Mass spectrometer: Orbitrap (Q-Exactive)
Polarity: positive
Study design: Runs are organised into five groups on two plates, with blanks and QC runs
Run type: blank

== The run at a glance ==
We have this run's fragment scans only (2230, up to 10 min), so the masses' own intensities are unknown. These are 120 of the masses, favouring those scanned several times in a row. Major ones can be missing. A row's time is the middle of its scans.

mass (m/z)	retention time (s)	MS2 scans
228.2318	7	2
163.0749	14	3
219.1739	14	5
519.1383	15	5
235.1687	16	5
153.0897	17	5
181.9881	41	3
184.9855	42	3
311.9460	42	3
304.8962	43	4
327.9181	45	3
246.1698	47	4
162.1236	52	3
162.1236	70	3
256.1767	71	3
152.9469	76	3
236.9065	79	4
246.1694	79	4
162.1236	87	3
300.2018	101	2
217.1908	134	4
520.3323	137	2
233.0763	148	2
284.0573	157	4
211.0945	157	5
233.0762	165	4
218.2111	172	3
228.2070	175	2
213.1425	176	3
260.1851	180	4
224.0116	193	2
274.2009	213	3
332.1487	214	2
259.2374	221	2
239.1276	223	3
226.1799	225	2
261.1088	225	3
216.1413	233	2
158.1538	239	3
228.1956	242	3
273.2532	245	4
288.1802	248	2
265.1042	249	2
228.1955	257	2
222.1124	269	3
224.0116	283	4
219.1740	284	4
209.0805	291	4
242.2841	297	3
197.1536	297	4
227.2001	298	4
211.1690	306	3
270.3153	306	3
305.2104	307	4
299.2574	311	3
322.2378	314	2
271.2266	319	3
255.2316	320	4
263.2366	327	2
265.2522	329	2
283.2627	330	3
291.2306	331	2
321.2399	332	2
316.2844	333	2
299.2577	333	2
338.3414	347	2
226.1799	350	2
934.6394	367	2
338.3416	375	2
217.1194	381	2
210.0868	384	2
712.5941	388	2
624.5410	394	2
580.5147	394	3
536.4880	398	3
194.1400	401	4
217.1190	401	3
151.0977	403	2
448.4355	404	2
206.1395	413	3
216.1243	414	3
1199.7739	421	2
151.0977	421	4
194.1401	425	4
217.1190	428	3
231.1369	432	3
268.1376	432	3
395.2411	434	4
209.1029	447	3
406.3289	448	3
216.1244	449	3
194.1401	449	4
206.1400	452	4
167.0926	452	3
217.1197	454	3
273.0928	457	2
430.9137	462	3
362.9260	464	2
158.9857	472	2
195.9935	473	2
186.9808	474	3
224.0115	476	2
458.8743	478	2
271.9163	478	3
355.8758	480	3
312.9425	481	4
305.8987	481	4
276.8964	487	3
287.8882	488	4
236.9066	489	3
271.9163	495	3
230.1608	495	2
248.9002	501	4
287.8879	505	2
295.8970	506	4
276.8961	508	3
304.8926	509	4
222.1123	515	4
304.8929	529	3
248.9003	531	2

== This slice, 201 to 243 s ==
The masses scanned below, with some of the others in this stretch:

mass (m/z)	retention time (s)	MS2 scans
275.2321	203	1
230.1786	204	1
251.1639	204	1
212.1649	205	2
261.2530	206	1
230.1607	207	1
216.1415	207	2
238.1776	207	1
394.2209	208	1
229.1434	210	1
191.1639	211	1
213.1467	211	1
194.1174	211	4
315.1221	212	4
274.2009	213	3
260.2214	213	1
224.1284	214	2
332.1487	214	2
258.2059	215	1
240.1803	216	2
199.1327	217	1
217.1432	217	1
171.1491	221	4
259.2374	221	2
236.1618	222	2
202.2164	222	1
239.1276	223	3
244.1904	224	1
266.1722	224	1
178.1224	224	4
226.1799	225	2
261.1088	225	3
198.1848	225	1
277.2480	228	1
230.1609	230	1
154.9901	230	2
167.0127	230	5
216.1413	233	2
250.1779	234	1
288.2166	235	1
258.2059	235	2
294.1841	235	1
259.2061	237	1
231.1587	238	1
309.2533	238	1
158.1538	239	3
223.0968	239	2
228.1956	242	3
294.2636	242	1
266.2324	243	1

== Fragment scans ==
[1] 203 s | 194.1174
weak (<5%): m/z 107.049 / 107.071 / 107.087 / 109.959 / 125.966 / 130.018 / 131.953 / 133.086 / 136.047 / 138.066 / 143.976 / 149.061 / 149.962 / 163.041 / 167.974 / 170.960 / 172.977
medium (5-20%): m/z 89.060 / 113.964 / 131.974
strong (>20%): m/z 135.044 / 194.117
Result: Ion formula C11H16NO2+; adduct and structure open. This scan alone may not settle the call. Estimated probability 0.97.
Assigned peaks:
194.117 C11H16NO2+ precursor
135.044 C8H7O2+
107.049 C7H7O+

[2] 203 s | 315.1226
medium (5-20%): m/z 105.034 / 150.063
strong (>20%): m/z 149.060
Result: [M+H]+ of C18H18O5; probably Diethylene glycol dibenzoate, O=C(OCCOCCOC(=O)c1ccccc1)c1ccccc1 or a near isomer. Estimated probability 0.89.
Chance of each structure for C18H18O5 [M+H]+:
Diethylene glycol dibenzoate, O=C(OCCOCCOC(=O)c1ccccc1)c1ccccc1 (0.42)
none of these (0.58)
Assigned peaks:
149.060 C9H9O2+
105.034 C7H5O+

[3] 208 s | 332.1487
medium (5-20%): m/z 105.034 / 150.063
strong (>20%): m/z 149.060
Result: Best structure, with high confidence: Diethylene glycol dibenzoate, O=C(OCCOCCOC(=O)c1ccccc1)c1ccccc1 (C18H18O5, [M+NH4]+). Estimated probability 0.97.
Chance of each structure for C18H18O5 [M+NH4]+:
Diethylene glycol dibenzoate, O=C(OCCOCCOC(=O)c1ccccc1)c1ccccc1 (0.97)
none of these (0.03)
Assigned peaks:
149.060 C9H9O2+ (*CCOC(=O)c1ccccc1)
105.034 C7H5O+ benzoyl

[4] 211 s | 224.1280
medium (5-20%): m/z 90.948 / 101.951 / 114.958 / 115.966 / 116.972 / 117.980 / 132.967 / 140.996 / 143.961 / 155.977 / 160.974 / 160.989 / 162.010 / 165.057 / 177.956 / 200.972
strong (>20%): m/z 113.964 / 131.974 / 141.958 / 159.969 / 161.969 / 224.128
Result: Ion formula probably C12H18NO3+. This ion alone may not settle the call. Much of the strong signal is not assigned to this ion.

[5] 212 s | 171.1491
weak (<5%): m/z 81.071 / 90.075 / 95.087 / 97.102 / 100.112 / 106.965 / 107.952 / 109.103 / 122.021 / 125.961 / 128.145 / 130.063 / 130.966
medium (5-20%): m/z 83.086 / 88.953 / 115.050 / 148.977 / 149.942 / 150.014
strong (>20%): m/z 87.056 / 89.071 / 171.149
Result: Ion C9H19N2O+, likely [M+H]+ of C9H18N2O; structure open. Estimated probability 0.92.
Chance of each structure for C9H18N2O [M+H]+:
1-Cyclohexyl-3-ethylurea, CCNC(=O)NC1CCCCC1 (0.13)
none of these (0.87)
Assigned peaks:
171.149 C9H19N2O+ precursor
100.112 C6H14N+
89.071 C3H9N2O+
87.056 C3H7N2O+
83.086 C6H11+

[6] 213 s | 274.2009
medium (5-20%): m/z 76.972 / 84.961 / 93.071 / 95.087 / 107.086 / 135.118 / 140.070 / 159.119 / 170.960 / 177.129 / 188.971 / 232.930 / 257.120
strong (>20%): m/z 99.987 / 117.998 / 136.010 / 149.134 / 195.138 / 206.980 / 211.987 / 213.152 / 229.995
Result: Ion formula probably C14H28NO4+. Much of the strong signal is not assigned to this ion.

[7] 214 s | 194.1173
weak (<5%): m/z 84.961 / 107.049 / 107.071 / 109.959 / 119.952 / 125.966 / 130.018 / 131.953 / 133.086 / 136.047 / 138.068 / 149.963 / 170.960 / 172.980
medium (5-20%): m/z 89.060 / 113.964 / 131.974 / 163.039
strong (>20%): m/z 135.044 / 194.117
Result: Ion formula C11H16NO2+; adduct and structure open. Estimated probability 0.99.
Assigned peaks:
194.117 C11H16NO2+ precursor
135.044 C8H7O2+
107.049 C7H7O+

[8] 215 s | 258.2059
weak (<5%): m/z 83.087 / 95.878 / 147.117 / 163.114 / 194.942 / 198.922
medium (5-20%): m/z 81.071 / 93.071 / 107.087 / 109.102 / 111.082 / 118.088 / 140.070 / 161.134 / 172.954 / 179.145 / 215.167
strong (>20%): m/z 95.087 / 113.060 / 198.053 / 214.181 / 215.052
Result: Ion formula probably C14H28NO3+. Much of the strong signal is not assigned to this ion.

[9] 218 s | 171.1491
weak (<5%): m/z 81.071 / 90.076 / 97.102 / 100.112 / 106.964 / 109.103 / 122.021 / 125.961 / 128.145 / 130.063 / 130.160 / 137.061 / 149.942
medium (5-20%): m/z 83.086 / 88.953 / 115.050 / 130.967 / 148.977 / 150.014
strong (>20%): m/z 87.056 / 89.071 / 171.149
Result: Ion C9H19N2O+, likely [M+H]+ of C9H18N2O; structure open. Estimated probability 0.92.
Chance of each structure for C9H18N2O [M+H]+:
1-Cyclohexyl-3-ethylurea, CCNC(=O)NC1CCCCC1 (0.13)
none of these (0.87)
Assigned peaks:
171.149 C9H19N2O+ precursor
100.112 C6H14N+
89.071 C3H9N2O+
87.056 C3H7N2O+
83.086 C6H11+
81.071 C6H9+

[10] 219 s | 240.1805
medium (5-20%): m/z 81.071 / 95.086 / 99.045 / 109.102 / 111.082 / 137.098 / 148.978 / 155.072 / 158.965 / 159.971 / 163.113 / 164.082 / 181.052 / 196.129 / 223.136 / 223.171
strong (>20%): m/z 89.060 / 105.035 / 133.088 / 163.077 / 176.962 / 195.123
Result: Ion C10H26NO5+, likely [M+NH4]+ of C10H22O5; structure open. This scan alone may not settle the call. Estimated probability 0.75.
Chance of each structure for C10H22O5 [M+NH4]+:
3,6,9,12-Tetraoxatetradecan-1-ol, CCOCCOCCOCCOCCO (0.35)
none of these (0.65)
Assigned peaks:
195.123 C8H19O5+
109.102 C8H13+
99.045 C5H7O2+
95.086 C7H11+
89.060 C4H9O2+

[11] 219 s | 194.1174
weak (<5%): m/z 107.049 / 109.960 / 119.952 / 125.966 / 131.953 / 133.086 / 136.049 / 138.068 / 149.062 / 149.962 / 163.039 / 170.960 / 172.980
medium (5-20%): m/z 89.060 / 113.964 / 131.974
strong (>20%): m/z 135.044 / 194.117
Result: Ion formula C11H16NO2+; adduct and structure open. Estimated probability 0.99.
Assigned peaks:
194.117 C11H16NO2+ precursor
135.044 C8H7O2+
107.049 C7H7O+

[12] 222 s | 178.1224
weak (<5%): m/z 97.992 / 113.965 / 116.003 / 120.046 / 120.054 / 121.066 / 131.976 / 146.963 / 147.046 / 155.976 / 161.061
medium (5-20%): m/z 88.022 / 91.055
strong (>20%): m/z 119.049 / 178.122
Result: Ion formula C11H16NO+; adduct and structure open. Estimated probability 1.00.
Assigned peaks:
178.122 C11H16NO+ precursor
119.049 C8H7O+
91.055 C7H7+

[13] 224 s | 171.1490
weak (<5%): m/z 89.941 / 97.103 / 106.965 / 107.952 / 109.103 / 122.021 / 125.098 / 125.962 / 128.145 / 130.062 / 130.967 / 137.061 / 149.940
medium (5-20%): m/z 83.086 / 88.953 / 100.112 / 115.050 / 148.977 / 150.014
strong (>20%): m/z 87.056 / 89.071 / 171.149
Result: Ion C9H19N2O+, likely [M+H]+ of C9H18N2O; structure open. Estimated probability 0.92.
Chance of each structure for C9H18N2O [M+H]+:
1-Cyclohexyl-3-ethylurea, CCNC(=O)NC1CCCCC1 (0.13)
none of these (0.87)
Assigned peaks:
171.149 C9H19N2O+ precursor
100.112 C6H14N+
89.071 C3H9N2O+
87.056 C3H7N2O+
83.086 C6H11+

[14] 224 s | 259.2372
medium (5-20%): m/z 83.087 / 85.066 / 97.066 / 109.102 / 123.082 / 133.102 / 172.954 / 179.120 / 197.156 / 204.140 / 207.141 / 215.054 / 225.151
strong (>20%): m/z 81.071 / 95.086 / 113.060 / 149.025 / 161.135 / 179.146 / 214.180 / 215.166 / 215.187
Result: Ion formula probably C14H31N2O2+. Estimated probability 0.65.
Assigned peaks:
214.180 C12H24NO2+
133.102 C10H13+
113.060 C6H9O2+
109.102 C8H13+
95.086 C7H11+
83.087 C6H11+
81.071 C6H9+

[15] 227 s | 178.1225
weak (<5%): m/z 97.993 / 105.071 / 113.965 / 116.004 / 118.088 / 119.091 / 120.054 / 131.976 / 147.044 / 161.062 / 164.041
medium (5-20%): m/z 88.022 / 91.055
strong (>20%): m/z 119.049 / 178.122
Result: Ion formula C11H16NO+; adduct and structure open. Estimated probability 1.00.
Assigned peaks:
178.122 C11H16NO+ precursor
119.049 C8H7O+
91.055 C7H7+

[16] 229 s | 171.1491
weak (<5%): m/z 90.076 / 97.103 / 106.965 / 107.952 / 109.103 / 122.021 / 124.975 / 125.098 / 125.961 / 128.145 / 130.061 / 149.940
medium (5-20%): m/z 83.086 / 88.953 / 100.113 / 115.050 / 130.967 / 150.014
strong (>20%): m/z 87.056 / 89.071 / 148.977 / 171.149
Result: Ion C9H19N2O+, likely [M+H]+ of C9H18N2O; structure open. Estimated probability 0.92.
Chance of each structure for C9H18N2O [M+H]+:
1-Cyclohexyl-3-ethylurea, CCNC(=O)NC1CCCCC1 (0.13)
none of these (0.87)
Assigned peaks:
171.149 C9H19N2O+ precursor
100.113 C6H14N+
89.071 C3H9N2O+
87.056 C3H7N2O+
83.086 C6H11+

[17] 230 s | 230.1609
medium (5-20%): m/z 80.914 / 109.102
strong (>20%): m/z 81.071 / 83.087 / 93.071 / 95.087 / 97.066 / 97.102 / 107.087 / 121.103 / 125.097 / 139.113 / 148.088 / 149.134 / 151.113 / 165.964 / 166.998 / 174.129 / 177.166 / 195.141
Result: Not annotated.

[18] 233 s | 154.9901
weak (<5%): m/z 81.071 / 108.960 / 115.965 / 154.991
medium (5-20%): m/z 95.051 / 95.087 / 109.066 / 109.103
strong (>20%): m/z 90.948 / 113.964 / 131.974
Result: Likely iron adduct ion: FeC4H7N2O+. Estimated probability 0.92.

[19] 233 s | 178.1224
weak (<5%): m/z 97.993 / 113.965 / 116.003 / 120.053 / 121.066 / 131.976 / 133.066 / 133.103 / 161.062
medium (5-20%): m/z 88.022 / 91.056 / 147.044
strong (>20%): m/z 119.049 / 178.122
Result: Ion formula C11H16NO+; adduct and structure open. Estimated probability 1.00.
Assigned peaks:
178.122 C11H16NO+ precursor
119.049 C8H7O+

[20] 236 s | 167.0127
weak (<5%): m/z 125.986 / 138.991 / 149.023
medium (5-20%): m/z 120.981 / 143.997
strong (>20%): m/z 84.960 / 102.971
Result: Likely inorganic or metal-containing ion. Estimated probability 0.80.

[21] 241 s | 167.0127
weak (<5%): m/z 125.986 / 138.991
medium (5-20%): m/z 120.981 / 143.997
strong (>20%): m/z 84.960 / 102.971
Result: Likely inorganic or metal-containing ion. Estimated probability 0.80.

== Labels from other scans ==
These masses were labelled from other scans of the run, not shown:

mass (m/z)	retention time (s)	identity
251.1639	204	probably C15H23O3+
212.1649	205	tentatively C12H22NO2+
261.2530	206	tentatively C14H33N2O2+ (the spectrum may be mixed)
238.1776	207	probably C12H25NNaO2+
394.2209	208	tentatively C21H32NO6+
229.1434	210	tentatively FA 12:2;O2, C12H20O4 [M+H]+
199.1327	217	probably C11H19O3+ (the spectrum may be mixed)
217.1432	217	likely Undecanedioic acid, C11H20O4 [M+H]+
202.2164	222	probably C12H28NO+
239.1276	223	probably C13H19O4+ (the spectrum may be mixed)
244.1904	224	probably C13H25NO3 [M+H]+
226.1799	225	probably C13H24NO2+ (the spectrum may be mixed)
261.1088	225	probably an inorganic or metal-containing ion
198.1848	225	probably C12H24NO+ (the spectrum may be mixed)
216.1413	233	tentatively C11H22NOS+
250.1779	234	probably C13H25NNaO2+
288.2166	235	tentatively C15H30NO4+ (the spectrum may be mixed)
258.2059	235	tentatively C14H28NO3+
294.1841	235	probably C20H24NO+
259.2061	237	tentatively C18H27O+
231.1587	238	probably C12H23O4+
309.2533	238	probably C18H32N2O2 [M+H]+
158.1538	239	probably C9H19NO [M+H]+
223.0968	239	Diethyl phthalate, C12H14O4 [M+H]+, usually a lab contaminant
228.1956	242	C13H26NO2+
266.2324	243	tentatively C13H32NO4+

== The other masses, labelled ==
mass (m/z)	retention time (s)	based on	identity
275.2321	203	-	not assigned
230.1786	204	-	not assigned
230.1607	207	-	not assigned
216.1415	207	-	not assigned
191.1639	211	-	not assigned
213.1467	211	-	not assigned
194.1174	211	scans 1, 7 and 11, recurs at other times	probably C11H16NO2+ (perhaps background, or a peak's tail)
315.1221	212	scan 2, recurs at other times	likely Diethylene glycol dibenzoate or an isomer, C18H18O5 [M+H]+, usually a lab contaminant (perhaps background, or a peak's tail)
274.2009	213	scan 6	tentatively C14H28NO4+ (the spectrum may be mixed)
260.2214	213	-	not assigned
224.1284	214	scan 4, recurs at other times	tentatively C12H18NO3+ (the spectrum may be mixed) (perhaps background, or a peak's tail)
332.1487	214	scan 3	Diethylene glycol dibenzoate, C18H18O5 [M+NH4]+, usually a lab contaminant
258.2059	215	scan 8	tentatively C14H28NO3+ (the spectrum may be mixed)
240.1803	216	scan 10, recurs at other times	probably C10H22O5 [M+NH4]+ (perhaps background, or a peak's tail)
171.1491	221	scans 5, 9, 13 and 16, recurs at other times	probably C9H18N2O [M+H]+ (perhaps background, or a peak's tail)
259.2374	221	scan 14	tentatively C14H31N2O2+
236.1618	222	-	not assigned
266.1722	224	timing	probably [M+Na]+ of the molecule that gives 244.1904 (C13H25NO3)
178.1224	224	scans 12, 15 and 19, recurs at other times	C11H16NO+ (perhaps background, or a peak's tail)
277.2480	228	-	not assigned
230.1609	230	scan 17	not assigned
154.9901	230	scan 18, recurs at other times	probably an iron adduct ion (perhaps background, or a peak's tail)
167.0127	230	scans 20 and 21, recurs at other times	probably an inorganic or metal-containing ion (perhaps background, or a peak's tail)
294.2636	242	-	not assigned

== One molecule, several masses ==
- At 224 s, 2 masses probably come from one molecule, C13H25NO3: 244.1904 [M+H]+ and 266.1722 [M+Na]+.